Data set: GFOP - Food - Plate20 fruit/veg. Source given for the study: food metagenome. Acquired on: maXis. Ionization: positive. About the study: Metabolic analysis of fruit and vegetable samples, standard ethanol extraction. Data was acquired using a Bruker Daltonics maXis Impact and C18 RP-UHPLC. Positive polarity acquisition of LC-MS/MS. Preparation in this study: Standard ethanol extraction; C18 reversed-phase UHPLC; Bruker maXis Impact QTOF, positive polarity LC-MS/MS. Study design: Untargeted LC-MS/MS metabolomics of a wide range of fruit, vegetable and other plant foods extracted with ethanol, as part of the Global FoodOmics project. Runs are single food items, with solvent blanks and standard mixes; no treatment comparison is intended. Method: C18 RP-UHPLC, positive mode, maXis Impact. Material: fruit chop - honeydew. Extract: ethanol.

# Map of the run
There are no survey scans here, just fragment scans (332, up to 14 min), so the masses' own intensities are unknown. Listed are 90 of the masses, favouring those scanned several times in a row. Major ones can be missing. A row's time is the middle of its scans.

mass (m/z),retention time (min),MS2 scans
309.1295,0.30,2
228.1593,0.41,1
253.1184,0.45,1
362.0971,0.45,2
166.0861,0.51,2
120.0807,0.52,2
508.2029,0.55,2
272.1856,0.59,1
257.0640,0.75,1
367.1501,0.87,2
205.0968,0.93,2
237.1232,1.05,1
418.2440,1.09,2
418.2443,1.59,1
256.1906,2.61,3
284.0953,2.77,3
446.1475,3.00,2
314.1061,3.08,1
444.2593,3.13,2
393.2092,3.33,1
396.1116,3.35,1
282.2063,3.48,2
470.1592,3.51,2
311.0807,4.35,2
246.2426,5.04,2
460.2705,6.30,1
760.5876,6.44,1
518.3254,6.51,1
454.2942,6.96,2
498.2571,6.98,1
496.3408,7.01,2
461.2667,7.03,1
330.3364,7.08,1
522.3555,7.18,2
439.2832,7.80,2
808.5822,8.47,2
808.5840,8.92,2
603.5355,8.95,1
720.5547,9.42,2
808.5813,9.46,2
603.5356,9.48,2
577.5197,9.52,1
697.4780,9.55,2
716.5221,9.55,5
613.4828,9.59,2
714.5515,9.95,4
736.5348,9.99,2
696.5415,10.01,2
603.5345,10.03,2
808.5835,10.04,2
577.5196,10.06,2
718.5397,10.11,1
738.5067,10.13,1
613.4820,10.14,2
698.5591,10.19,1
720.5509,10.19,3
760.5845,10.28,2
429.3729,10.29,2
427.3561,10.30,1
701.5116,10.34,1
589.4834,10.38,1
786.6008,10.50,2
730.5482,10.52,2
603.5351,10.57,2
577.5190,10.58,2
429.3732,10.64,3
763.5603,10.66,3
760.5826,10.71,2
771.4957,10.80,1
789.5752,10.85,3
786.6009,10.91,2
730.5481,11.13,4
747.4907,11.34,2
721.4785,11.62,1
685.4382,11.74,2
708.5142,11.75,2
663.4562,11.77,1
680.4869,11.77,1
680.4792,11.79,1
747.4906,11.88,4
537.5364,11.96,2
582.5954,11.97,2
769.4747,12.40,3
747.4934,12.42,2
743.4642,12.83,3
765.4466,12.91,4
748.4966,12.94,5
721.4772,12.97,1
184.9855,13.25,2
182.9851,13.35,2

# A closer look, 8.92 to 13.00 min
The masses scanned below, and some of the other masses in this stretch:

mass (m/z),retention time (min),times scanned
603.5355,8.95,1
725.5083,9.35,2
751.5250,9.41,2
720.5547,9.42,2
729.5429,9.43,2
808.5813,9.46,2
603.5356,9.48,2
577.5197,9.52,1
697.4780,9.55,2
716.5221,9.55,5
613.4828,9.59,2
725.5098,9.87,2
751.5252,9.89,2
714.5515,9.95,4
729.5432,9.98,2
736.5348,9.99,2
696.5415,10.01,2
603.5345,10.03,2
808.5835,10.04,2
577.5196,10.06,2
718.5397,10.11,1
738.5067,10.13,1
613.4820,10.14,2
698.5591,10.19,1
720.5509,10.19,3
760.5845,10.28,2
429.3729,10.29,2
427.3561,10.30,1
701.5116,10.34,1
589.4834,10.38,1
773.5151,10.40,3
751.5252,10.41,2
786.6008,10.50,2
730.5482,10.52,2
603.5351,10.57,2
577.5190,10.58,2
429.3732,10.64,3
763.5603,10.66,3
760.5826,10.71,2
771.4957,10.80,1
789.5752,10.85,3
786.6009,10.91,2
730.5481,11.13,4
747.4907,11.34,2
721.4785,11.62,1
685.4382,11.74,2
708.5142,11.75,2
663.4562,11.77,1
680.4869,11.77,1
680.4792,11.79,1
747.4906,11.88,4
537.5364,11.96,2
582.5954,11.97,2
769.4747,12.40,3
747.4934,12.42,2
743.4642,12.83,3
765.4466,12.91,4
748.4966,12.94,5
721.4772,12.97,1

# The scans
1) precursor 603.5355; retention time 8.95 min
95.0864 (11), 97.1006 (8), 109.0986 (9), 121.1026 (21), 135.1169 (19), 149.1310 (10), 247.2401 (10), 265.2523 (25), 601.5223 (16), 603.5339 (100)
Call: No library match. No formula scored well. Low-mass fragments fit 135.1169 C10H15+, 97.1006 C7H13+, 95.0864 C7H11+.

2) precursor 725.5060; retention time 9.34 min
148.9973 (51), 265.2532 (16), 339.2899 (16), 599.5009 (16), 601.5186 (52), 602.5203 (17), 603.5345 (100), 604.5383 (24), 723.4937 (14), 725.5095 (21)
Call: Ion C41H74O8P+, likely [M+H]+ of C41H73O8P; structure open. A better scan would help confirm this.
Fragment ions:
  m/z 725.5095 C41H74O8P+ (precursor)
  m/z 603.5345 C39H71O4+
  m/z 601.5186 C39H69O4+
  m/z 599.5009 C39H67O4+
  m/z 339.2899 C21H39O3+

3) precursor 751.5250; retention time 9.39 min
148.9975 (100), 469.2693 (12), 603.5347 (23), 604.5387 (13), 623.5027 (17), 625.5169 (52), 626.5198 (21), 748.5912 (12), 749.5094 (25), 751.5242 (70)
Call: Ion C41H77NaO8P+, likely [M+Na]+ of C41H77O8P; structure open. Likely class: Glycerophospholipids.
Fragment ions:
  m/z 751.5242 C41H77NaO8P+ (precursor)
  m/z 148.9975 C2H7NaO4P+

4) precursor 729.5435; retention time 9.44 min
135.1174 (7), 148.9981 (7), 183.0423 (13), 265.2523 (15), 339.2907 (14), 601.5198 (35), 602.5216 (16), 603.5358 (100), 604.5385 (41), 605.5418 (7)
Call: Ion C41H78O8P+, likely [M+H]+ of C41H77O8P; structure open.
Fragment ions:
  m/z 603.5358 C39H71O4+
  m/z 601.5198 C39H69O4+
  m/z 339.2907 C21H39O3+
  m/z 183.0423 C5H12O5P+
  m/z 135.1174 C10H15+

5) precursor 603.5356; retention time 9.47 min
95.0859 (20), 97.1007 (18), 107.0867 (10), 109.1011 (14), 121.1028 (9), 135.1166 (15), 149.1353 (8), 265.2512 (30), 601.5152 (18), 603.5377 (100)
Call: Best ion formula, uncertain: C39H71O4+. The call may need more than this one scan.
Fragment ions:
  m/z 603.5377 C39H71O4+ (precursor)
  m/z 135.1166 C10H15+
  m/z 109.1011 C8H13+
  m/z 97.1007 C7H13+
  m/z 95.0859 C7H11+

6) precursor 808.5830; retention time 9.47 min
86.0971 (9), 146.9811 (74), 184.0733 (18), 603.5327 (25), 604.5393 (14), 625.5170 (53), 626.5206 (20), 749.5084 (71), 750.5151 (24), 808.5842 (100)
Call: Ion C44H84NNaO8P+, likely [M+Na]+ of C44H84NO8P; structure open. Likely class: Glycerophospholipids.
Fragment ions:
  m/z 808.5842 C44H84NNaO8P+ (precursor)
  m/z 750.5151 C41H76NaO8P+•
  m/z 749.5084 C41H75NaO8P+
  m/z 146.9811 C2H5NaO4P+
  m/z 86.0971 C5H12N+

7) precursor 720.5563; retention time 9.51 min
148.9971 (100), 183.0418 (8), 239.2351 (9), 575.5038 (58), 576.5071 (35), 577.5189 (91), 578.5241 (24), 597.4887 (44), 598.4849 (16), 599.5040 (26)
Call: Ion formula C39H79NO8P+; adduct and structure open. Likely class: Glycerophospholipids.
Fragment ions:
  m/z 577.5189 C37H69O4+
  m/z 575.5038 C37H67O4+
  m/z 183.0418 C5H12O5P+

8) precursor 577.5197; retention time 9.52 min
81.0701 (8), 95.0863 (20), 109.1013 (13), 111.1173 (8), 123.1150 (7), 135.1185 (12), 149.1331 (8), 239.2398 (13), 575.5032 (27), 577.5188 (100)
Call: Ion formula C37H69O4+; adduct and structure open.

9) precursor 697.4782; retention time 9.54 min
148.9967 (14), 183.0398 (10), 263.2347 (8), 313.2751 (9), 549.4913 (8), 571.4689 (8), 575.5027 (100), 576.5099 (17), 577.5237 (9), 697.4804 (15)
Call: Ion C39H70O8P+, likely [M+H]+ of C39H69O8P; structure open. Likely class: Glycerophospholipids. A better scan would help confirm this.
Fragment ions:
  m/z 697.4804 C39H70O8P+ (precursor)
  m/z 576.5099 C37H68O4+•
  m/z 575.5027 C37H67O4+
  m/z 571.4689 C37H63O4+
  m/z 549.4913 C35H65O4+
  m/z 313.2751 C19H37O3+

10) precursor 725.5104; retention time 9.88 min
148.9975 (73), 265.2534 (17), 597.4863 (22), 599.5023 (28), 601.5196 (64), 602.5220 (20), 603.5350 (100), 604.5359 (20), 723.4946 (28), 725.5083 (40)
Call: Ion C41H74O8P+, likely [M+H]+ of C41H73O8P; structure open. A better scan would help confirm this.
Fragment ions:
  m/z 725.5083 C41H74O8P+ (precursor)
  m/z 603.5350 C39H71O4+
  m/z 601.5196 C39H69O4+
  m/z 599.5023 C39H67O4+

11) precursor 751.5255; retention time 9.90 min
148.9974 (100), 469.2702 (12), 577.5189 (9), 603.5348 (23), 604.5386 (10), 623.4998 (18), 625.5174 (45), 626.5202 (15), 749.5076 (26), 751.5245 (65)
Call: Ion C41H77NaO8P+, likely [M+Na]+ of C41H77O8P; structure open. Likely class: Glycerophospholipids.
Fragment ions:
  m/z 751.5245 C41H77NaO8P+ (precursor)
  m/z 148.9974 C2H7NaO4P+

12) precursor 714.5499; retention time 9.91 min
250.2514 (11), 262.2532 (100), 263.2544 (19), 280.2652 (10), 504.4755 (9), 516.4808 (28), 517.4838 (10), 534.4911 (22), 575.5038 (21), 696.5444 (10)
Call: Tentatively the lipid HexCer 34:2;O3 (C40H75NO9, [M+H]+).
Fragment ions:
  m/z 696.5444 C40H74NO8+
  m/z 575.5038 C37H67O4+
  m/z 534.4911 C34H64NO3+
  m/z 516.4808 C34H62NO2+
  m/z 504.4755 C33H62NO2+
  m/z 280.2652 C18H34NO+
  m/z 262.2532 C18H32N+
  m/z 250.2514 C17H32N+

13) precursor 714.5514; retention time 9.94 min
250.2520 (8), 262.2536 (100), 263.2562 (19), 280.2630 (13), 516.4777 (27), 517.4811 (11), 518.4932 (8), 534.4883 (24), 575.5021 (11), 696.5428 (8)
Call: Tentatively the lipid HexCer 34:2;O3 (C40H75NO9, [M+H]+).
Fragment ions:
  m/z 696.5428 C40H74NO8+
  m/z 575.5021 C37H67O4+
  m/z 534.4883 C34H64NO3+
  m/z 518.4932 C34H64NO2+
  m/z 516.4777 C34H62NO2+
  m/z 280.2630 C18H34NO+
  m/z 262.2536 C18H32N+
  m/z 250.2520 C17H32N+

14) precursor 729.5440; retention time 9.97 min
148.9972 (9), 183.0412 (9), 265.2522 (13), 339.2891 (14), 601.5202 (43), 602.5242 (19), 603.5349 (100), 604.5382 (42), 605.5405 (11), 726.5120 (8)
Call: Ion C41H78O8P+, likely [M+H]+ of C41H77O8P; structure open.
Fragment ions:
  m/z 603.5349 C39H71O4+
  m/z 601.5202 C39H69O4+
  m/z 339.2891 C21H39O3+
  m/z 183.0412 C5H12O5P+

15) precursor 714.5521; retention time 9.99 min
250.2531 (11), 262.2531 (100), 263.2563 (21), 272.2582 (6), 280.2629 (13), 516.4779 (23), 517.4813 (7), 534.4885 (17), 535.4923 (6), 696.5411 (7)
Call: Tentatively the lipid HexCer 34:2;O3 (C40H75NO9, [M+H]+).
Fragment ions:
  m/z 696.5411 C40H74NO8+
  m/z 534.4885 C34H64NO3+
  m/z 516.4779 C34H62NO2+
  m/z 280.2629 C18H34NO+
  m/z 272.2582 C16H34NO2+
  m/z 262.2531 C18H32N+
  m/z 250.2531 C17H32N+

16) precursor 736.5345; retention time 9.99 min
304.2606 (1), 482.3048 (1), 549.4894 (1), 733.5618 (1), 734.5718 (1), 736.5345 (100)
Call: Elutes with scan 12, and together they fit one molecule, C40H75NO9, as [M+H]+ there and [M+Na]+ here. So this ion is probably C40H75NNaO9+.

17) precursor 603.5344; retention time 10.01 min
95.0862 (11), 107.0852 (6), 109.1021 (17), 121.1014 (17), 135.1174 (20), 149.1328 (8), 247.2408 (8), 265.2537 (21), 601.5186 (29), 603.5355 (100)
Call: Ion formula C39H71O4+; adduct and structure open. Likely class: Glycerolipids.
Fragment ions:
  m/z 603.5355 C39H71O4+ (precursor)
  m/z 247.2408 C18H31+
  m/z 149.1328 C11H17+
  m/z 135.1174 C10H15+
  m/z 121.1014 C9H13+
  m/z 109.1021 C8H13+
  m/z 107.0852 C8H11+
  m/z 95.0862 C7H11+

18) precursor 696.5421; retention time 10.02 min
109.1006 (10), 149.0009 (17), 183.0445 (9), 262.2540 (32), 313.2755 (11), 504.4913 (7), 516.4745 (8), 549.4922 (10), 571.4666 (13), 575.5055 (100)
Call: Elutes with scan 12, and together they fit one molecule, C40H75NO9, as [M+H]+ there and [M+H-H2O]+ here. Without that clue: Tentatively the lipid HexCer 34:3;O2 (C40H73NO8, [M+H]+).
Fragment ions:
  m/z 575.5055 C37H67O4+
  m/z 549.4922 C38H63NO+•
  m/z 313.2755 C19H37O3+
  m/z 262.2540 C18H32N+
  m/z 183.0445 C12H7O2+
  m/z 109.1006 C8H13+

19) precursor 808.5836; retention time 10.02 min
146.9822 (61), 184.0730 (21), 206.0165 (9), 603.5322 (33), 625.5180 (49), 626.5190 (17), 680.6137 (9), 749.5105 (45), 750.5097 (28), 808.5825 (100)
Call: Ion formula C44H84NNaO8P+; adduct and structure open. Likely class: Glycerophospholipids.
Fragment ions:
  m/z 808.5825 C44H84NNaO8P+ (precursor)
  m/z 750.5097 C40H74NNaO8P+
  m/z 749.5105 C41H75NaO8P+
  m/z 146.9822 C2H5NaO4P+

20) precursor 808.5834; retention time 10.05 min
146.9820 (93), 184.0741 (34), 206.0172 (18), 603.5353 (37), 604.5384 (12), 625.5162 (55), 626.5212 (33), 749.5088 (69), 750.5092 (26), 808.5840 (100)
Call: Ion formula C44H84NNaO8P+; adduct and structure open. Likely class: Glycerophospholipids.
Fragment ions:
  m/z 808.5840 C44H84NNaO8P+ (precursor)
  m/z 749.5088 C41H75NaO8P+
  m/z 626.5212 C35H74NNaO4P+
  m/z 146.9820 C2H5NaO4P+

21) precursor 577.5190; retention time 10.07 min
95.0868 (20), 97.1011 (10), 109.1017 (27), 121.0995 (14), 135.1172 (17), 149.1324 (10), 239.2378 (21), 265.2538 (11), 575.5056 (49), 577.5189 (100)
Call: Ion formula C37H69O4+; adduct and structure open. Likely class: Glycerolipids.
Fragment ions:
  m/z 577.5189 C37H69O4+ (precursor)
  m/z 239.2378 C16H31O+
  m/z 149.1324 C11H17+
  m/z 135.1172 C10H15+
  m/z 109.1017 C8H13+
  m/z 97.1011 C7H13+

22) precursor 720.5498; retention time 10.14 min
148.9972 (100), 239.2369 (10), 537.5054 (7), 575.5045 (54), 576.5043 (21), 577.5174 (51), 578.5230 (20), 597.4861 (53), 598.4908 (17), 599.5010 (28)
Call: Ion formula C39H79NO8P+; adduct and structure open. Likely class: Glycerophospholipids.
Fragment ions:
  m/z 597.4861 C32H70O7P+
  m/z 577.5174 C37H69O4+
  m/z 575.5045 C37H67O4+
  m/z 537.5054 C38H65O+
  m/z 239.2369 C16H31O+

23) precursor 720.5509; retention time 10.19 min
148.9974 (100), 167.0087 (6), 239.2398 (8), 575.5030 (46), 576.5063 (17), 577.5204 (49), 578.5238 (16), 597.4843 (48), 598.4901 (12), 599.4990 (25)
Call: Ion formula C39H79NO8P+; adduct and structure open. Likely class: Glycerophospholipids.
Fragment ions:
  m/z 597.4843 C32H70O7P+
  m/z 577.5204 C37H69O4+
  m/z 575.5030 C37H67O4+

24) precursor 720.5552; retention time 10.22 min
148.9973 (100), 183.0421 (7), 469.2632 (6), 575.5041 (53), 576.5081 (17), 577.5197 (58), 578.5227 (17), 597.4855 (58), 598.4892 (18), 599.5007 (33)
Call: Ion formula C39H79NO8P+; adduct and structure open. Likely class: Glycerophospholipids.
Fragment ions:
  m/z 597.4855 C32H70O7P+
  m/z 577.5197 C37H69O4+
  m/z 575.5041 C37H67O4+
  m/z 183.0421 C5H12O5P+

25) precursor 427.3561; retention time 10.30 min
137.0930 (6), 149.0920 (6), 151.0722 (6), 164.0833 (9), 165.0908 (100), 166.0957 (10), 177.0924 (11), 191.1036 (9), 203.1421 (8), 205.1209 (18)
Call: Ion C29H47O2+, likely [M+H]+ of C29H46O2; structure open. Likely class: Prenol lipids.
Structure candidates for C29H46O2 [M+H]+, most likely first:
  CC(C)=CCCC(C)=CCCC(C)CCCC1(C)CCc2c(C)c(O)c(C)c(C)c2O1 (0.44)
  CC(C)=CCCC(C)=CCCC(C)=CCCC(C)CCc1c(C)c(O)c(C)c(C)c1O (0.08)
  not listed (0.48)
Fragment ions:
  m/z 205.1209 C13H17O2+
  m/z 203.1421 C14H19O+
  m/z 165.0908 C10H13O2+

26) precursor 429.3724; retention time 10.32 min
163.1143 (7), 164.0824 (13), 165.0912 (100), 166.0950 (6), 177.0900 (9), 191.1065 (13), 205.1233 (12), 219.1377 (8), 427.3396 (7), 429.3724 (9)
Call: Ion C29H49O2+, likely [M+H]+ of C29H48O2; structure open. Likely class: Prenol lipids.
Fragment ions:
  m/z 429.3724 C29H49O2+ (precursor)
  m/z 219.1377 C14H19O2+
  m/z 205.1233 C13H17O2+
  m/z 191.1065 C12H15O2+
  m/z 177.0900 C11H13O2+
  m/z 165.0912 C10H13O2+
  m/z 164.0824 C10H12O2+•

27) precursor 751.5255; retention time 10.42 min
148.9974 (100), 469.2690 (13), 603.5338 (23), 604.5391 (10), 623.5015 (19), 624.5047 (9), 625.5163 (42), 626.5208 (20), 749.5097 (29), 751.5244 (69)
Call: Ion C41H77NaO8P+, likely [M+Na]+ of C41H77O8P; structure open. Likely class: Glycerophospholipids.
Fragment ions:
  m/z 751.5244 C41H77NaO8P+ (precursor)
  m/z 148.9974 C2H7NaO4P+

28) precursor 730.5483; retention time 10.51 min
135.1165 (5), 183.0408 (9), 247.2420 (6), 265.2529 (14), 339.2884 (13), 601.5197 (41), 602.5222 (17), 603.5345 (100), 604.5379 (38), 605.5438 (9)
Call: [M+H]+ of C41H77O8P; a weak lead is CCCCCC=CCC=CCCCCCCCC(=O)OC(COC(=O)CCCCCCCCCCCCCCCCC)COP(=O)(O)OCC or something close to it. What was isolated is the M+1 isotope of that ion.

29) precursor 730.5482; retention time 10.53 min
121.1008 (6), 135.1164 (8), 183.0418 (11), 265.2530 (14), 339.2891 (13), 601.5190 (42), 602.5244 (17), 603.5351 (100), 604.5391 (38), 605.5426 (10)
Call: [M+H]+ of C41H77O8P; a weak lead is CCCCCC=CCC=CCCCCCCCC(=O)OC(COC(=O)CCCCCCCCCCCCCCCCC)COP(=O)(O)OCC or something close to it. What was isolated is the M+1 isotope of that ion.

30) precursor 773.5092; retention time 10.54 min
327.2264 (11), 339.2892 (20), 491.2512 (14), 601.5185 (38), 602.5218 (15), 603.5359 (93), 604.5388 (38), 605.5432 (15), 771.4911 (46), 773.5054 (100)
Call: Tentatively the lipid PA 40:5 (C43H75O8P, [M+Na]+).
Fragment ions:
  m/z 773.5054 C43H75NaO8P+ (precursor)
  m/z 491.2512 C25H41NaO6P+

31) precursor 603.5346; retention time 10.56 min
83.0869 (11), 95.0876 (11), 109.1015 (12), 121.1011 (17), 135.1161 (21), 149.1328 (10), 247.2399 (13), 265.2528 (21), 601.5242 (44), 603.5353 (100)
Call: Ion formula C39H71O4+; adduct and structure open. Likely class: Glycerolipids.
Fragment ions:
  m/z 603.5353 C39H71O4+ (precursor)
  m/z 149.1328 C11H17+
  m/z 135.1161 C10H15+
  m/z 121.1011 C9H13+
  m/z 109.1015 C8H13+

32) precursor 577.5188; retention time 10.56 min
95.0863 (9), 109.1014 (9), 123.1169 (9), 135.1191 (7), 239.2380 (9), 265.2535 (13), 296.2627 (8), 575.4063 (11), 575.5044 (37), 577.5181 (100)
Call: Ion formula C37H69O4+; adduct and structure open.

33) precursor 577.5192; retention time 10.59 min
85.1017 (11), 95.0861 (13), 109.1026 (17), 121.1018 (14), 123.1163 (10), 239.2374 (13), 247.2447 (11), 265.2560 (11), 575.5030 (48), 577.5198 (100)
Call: Ion formula C37H69O4+; adduct and structure open.

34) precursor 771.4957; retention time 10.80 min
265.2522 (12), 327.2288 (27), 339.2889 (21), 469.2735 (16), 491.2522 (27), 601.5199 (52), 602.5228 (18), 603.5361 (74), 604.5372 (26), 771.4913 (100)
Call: Best ion formula, uncertain: C43H73NaO8P+.
Fragment ions:
  m/z 771.4913 C43H73NaO8P+ (precursor)
  m/z 469.2735 C25H42O6P+

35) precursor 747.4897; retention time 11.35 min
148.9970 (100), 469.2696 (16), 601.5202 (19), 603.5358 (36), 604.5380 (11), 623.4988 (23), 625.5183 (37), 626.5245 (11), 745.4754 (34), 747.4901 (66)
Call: Best ion formula, uncertain: C41H73NaO8P+. Another ion of the same compound would help confirm this.
Fragment ions:
  m/z 747.4901 C41H73NaO8P+ (precursor)
  m/z 625.5183 C39H70NaO4+
  m/z 623.4988 C39H68NaO4+
  m/z 148.9970 C2H7NaO4P+

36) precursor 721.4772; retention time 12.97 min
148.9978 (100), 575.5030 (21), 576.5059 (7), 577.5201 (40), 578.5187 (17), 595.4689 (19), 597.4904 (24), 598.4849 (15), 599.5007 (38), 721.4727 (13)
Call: Best ion formula, uncertain: C39H71NaO8P+.
Structure candidates for C39H71O8P [M+Na]+, most likely first:
  CCC=CCC=CCC=CCCCCCCCC(=O)OC(COC(=O)CCCCCCCCCCCCCCC)COP(=O)(O)OCC (0.25)
  CCCC=CCC=CCCCCCCCC(=O)OC(COC(=O)CCCCCCCC=CCCCCCCCC)COP(=O)(O)OCC (0.10)
  CCCCC=CCCCCCCCC(=O)OCC(COP(=O)(O)OCC)OC(=O)CCCCCCCCCC=CCC=CCCCCC (0.08)
  CCCC=CCCCCCCCC(=O)OCC(COP(=O)(O)OCC)OC(=O)CCCCCCCCCC=CCC=CCCCCCC (0.03)
  not listed (0.54)
Fragment ions:
  m/z 721.4727 C39H71NaO8P+ (precursor)
  m/z 599.5007 C37H68NaO4+
  m/z 148.9978 C2H7NaO4P+

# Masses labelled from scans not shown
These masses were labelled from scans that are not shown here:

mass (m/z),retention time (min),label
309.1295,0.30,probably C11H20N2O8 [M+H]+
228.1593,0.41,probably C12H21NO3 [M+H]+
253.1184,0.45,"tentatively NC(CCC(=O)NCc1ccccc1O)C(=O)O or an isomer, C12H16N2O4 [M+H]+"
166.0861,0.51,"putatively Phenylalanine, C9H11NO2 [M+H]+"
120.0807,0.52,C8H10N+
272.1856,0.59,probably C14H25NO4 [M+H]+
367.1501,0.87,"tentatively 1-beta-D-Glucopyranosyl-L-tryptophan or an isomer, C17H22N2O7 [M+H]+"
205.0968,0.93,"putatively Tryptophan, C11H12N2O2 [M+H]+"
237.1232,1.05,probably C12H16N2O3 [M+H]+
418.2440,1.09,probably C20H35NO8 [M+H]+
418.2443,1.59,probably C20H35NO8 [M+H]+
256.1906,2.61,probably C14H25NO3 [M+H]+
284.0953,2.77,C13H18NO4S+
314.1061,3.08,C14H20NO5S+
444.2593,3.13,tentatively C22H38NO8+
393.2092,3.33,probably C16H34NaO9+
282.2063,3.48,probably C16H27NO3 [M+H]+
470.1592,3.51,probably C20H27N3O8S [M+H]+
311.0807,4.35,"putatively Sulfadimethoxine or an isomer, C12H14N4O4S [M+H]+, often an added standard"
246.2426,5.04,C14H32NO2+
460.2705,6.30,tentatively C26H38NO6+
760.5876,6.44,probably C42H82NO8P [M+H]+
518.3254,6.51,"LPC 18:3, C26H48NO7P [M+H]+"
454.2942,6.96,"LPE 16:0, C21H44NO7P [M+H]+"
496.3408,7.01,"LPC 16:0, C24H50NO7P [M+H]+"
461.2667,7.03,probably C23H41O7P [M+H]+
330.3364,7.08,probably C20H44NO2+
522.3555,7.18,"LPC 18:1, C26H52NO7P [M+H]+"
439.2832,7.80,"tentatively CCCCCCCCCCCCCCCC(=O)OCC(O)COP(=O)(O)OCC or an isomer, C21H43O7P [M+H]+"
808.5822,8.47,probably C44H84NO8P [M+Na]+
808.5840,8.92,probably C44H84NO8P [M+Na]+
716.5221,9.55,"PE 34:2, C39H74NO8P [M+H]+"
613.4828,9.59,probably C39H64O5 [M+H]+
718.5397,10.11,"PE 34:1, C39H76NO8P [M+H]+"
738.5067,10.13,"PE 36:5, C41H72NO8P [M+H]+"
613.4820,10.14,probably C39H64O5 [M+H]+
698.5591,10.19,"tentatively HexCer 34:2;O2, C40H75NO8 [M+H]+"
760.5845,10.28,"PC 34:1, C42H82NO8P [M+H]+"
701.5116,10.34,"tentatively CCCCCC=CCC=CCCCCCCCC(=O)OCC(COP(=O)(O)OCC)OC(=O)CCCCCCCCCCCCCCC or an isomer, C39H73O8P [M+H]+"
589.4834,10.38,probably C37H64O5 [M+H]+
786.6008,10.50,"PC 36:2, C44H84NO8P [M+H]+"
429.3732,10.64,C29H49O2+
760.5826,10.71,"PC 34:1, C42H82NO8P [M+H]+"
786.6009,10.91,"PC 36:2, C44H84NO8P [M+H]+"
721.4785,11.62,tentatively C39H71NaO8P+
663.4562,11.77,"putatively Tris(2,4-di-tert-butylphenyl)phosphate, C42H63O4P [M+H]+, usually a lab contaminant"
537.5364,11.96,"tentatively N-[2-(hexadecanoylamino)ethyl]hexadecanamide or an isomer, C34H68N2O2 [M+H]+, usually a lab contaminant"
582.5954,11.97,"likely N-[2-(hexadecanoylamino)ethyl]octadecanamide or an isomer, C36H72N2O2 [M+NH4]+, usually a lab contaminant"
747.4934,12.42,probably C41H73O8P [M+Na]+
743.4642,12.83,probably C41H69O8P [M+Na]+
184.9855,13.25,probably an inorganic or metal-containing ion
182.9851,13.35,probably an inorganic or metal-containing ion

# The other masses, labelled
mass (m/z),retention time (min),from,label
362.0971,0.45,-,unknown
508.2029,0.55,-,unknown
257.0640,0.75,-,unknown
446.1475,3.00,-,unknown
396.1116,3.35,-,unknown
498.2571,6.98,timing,probably [M+2Na-H]+ of the molecule that gives 454.2942 (LPE 16:0)
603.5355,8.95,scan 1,unknown
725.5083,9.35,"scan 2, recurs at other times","probably C41H73O8P [M+H]+ (perhaps background, or a peak's tail)"
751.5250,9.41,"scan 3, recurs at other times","probably C41H77O8P [M+Na]+ (perhaps background, or a peak's tail)"
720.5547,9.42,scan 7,C39H79NO8P+
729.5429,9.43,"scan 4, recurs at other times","probably C41H77O8P [M+H]+ (perhaps background, or a peak's tail)"
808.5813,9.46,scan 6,probably C44H84NO8P [M+Na]+
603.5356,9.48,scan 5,tentatively C39H71O4+
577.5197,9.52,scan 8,probably C37H69O4+
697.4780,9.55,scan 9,probably C39H69O8P [M+H]+
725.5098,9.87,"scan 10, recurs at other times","probably C41H73O8P [M+H]+ (perhaps background, or a peak's tail)"
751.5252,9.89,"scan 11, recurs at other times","probably C41H77O8P [M+Na]+ (perhaps background, or a peak's tail)"
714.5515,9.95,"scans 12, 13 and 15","tentatively HexCer 34:2;O3, C40H75NO9 [M+H]+"
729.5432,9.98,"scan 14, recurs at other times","probably C41H77O8P [M+H]+ (perhaps background, or a peak's tail)"
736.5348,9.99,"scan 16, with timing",probably [M+Na]+ of the molecule that gives 714.5515 (tentatively HexCer 34:2;O3)
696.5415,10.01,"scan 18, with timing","tentatively HexCer 34:3;O2, C40H73NO8 [M+H]+, though it may just be [M+H-H2O]+ of the molecule that gives 714.5515 (tentatively HexCer 34:2;O3)"
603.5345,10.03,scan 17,C39H71O4+
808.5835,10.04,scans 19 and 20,C44H84NNaO8P+
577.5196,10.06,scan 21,C37H69O4+
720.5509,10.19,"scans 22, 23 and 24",C39H79NO8P+
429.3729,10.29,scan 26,probably C29H48O2 [M+H]+
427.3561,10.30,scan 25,probably C29H46O2 [M+H]+
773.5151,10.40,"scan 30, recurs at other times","tentatively PA 40:5, C43H75O8P [M+Na]+ (perhaps background, or a peak's tail)"
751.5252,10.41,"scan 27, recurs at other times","probably C41H77O8P [M+Na]+ (perhaps background, or a peak's tail)"
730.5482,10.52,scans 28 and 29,perhaps an isotope peak of C41H78O8P+
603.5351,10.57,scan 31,C39H71O4+
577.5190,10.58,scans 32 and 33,probably C37H69O4+
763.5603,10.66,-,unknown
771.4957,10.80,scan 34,tentatively C43H73NaO8P+
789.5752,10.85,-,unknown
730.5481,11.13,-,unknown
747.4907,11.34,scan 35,tentatively C41H73NaO8P+
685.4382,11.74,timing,"probably [M+Na]+ of the molecule that gives 663.4562 (putatively Tris(2,4-di-tert-butylphenyl)phosphate), usually a lab contaminant"
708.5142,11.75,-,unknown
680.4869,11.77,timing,"probably [M+NH4]+ of the molecule that gives 663.4562 (putatively Tris(2,4-di-tert-butylphenyl)phosphate), usually a lab contaminant"
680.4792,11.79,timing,"probably [M+NH4]+ of the molecule that gives 663.4562 (putatively Tris(2,4-di-tert-butylphenyl)phosphate), usually a lab contaminant"
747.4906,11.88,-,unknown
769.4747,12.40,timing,probably [M+2Na-H]+ of the molecule that gives 747.4934 (C41H73O8P)
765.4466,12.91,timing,probably [M+2Na-H]+ of the molecule that gives 743.4642 (C41H69O8P)
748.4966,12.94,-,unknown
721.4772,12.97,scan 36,tentatively C39H71NaO8P+

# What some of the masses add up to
- At 6.96 min, 2 masses probably come from one molecule, LPE 16:0 (C21H44NO7P): 454.2942 [M+H]+ and 498.2571 [M+2Na-H]+.
- At 9.95 min, 2 masses probably come from one molecule, tentatively HexCer 34:2;O3 (C40H75NO9): 714.5515 [M+H]+ and 736.5348 [M+Na]+.
- At 11.77 min, 4 masses probably come from one molecule, putatively Tris(2,4-di-tert-butylphenyl)phosphate (C42H63O4P), usually a lab contaminant: 663.4562 [M+H]+, 685.4382 [M+Na]+, 680.4792 [M+NH4]+ and 680.4869 [M+NH4]+.
- At 12.42 min, 2 masses probably come from one molecule, C41H73O8P: 747.4934 [M+Na]+ and 769.4747 [M+2Na-H]+.
- At 12.83 min, 2 masses probably come from one molecule, C41H69O8P: 743.4642 [M+Na]+ and 765.4466 [M+2Na-H]+.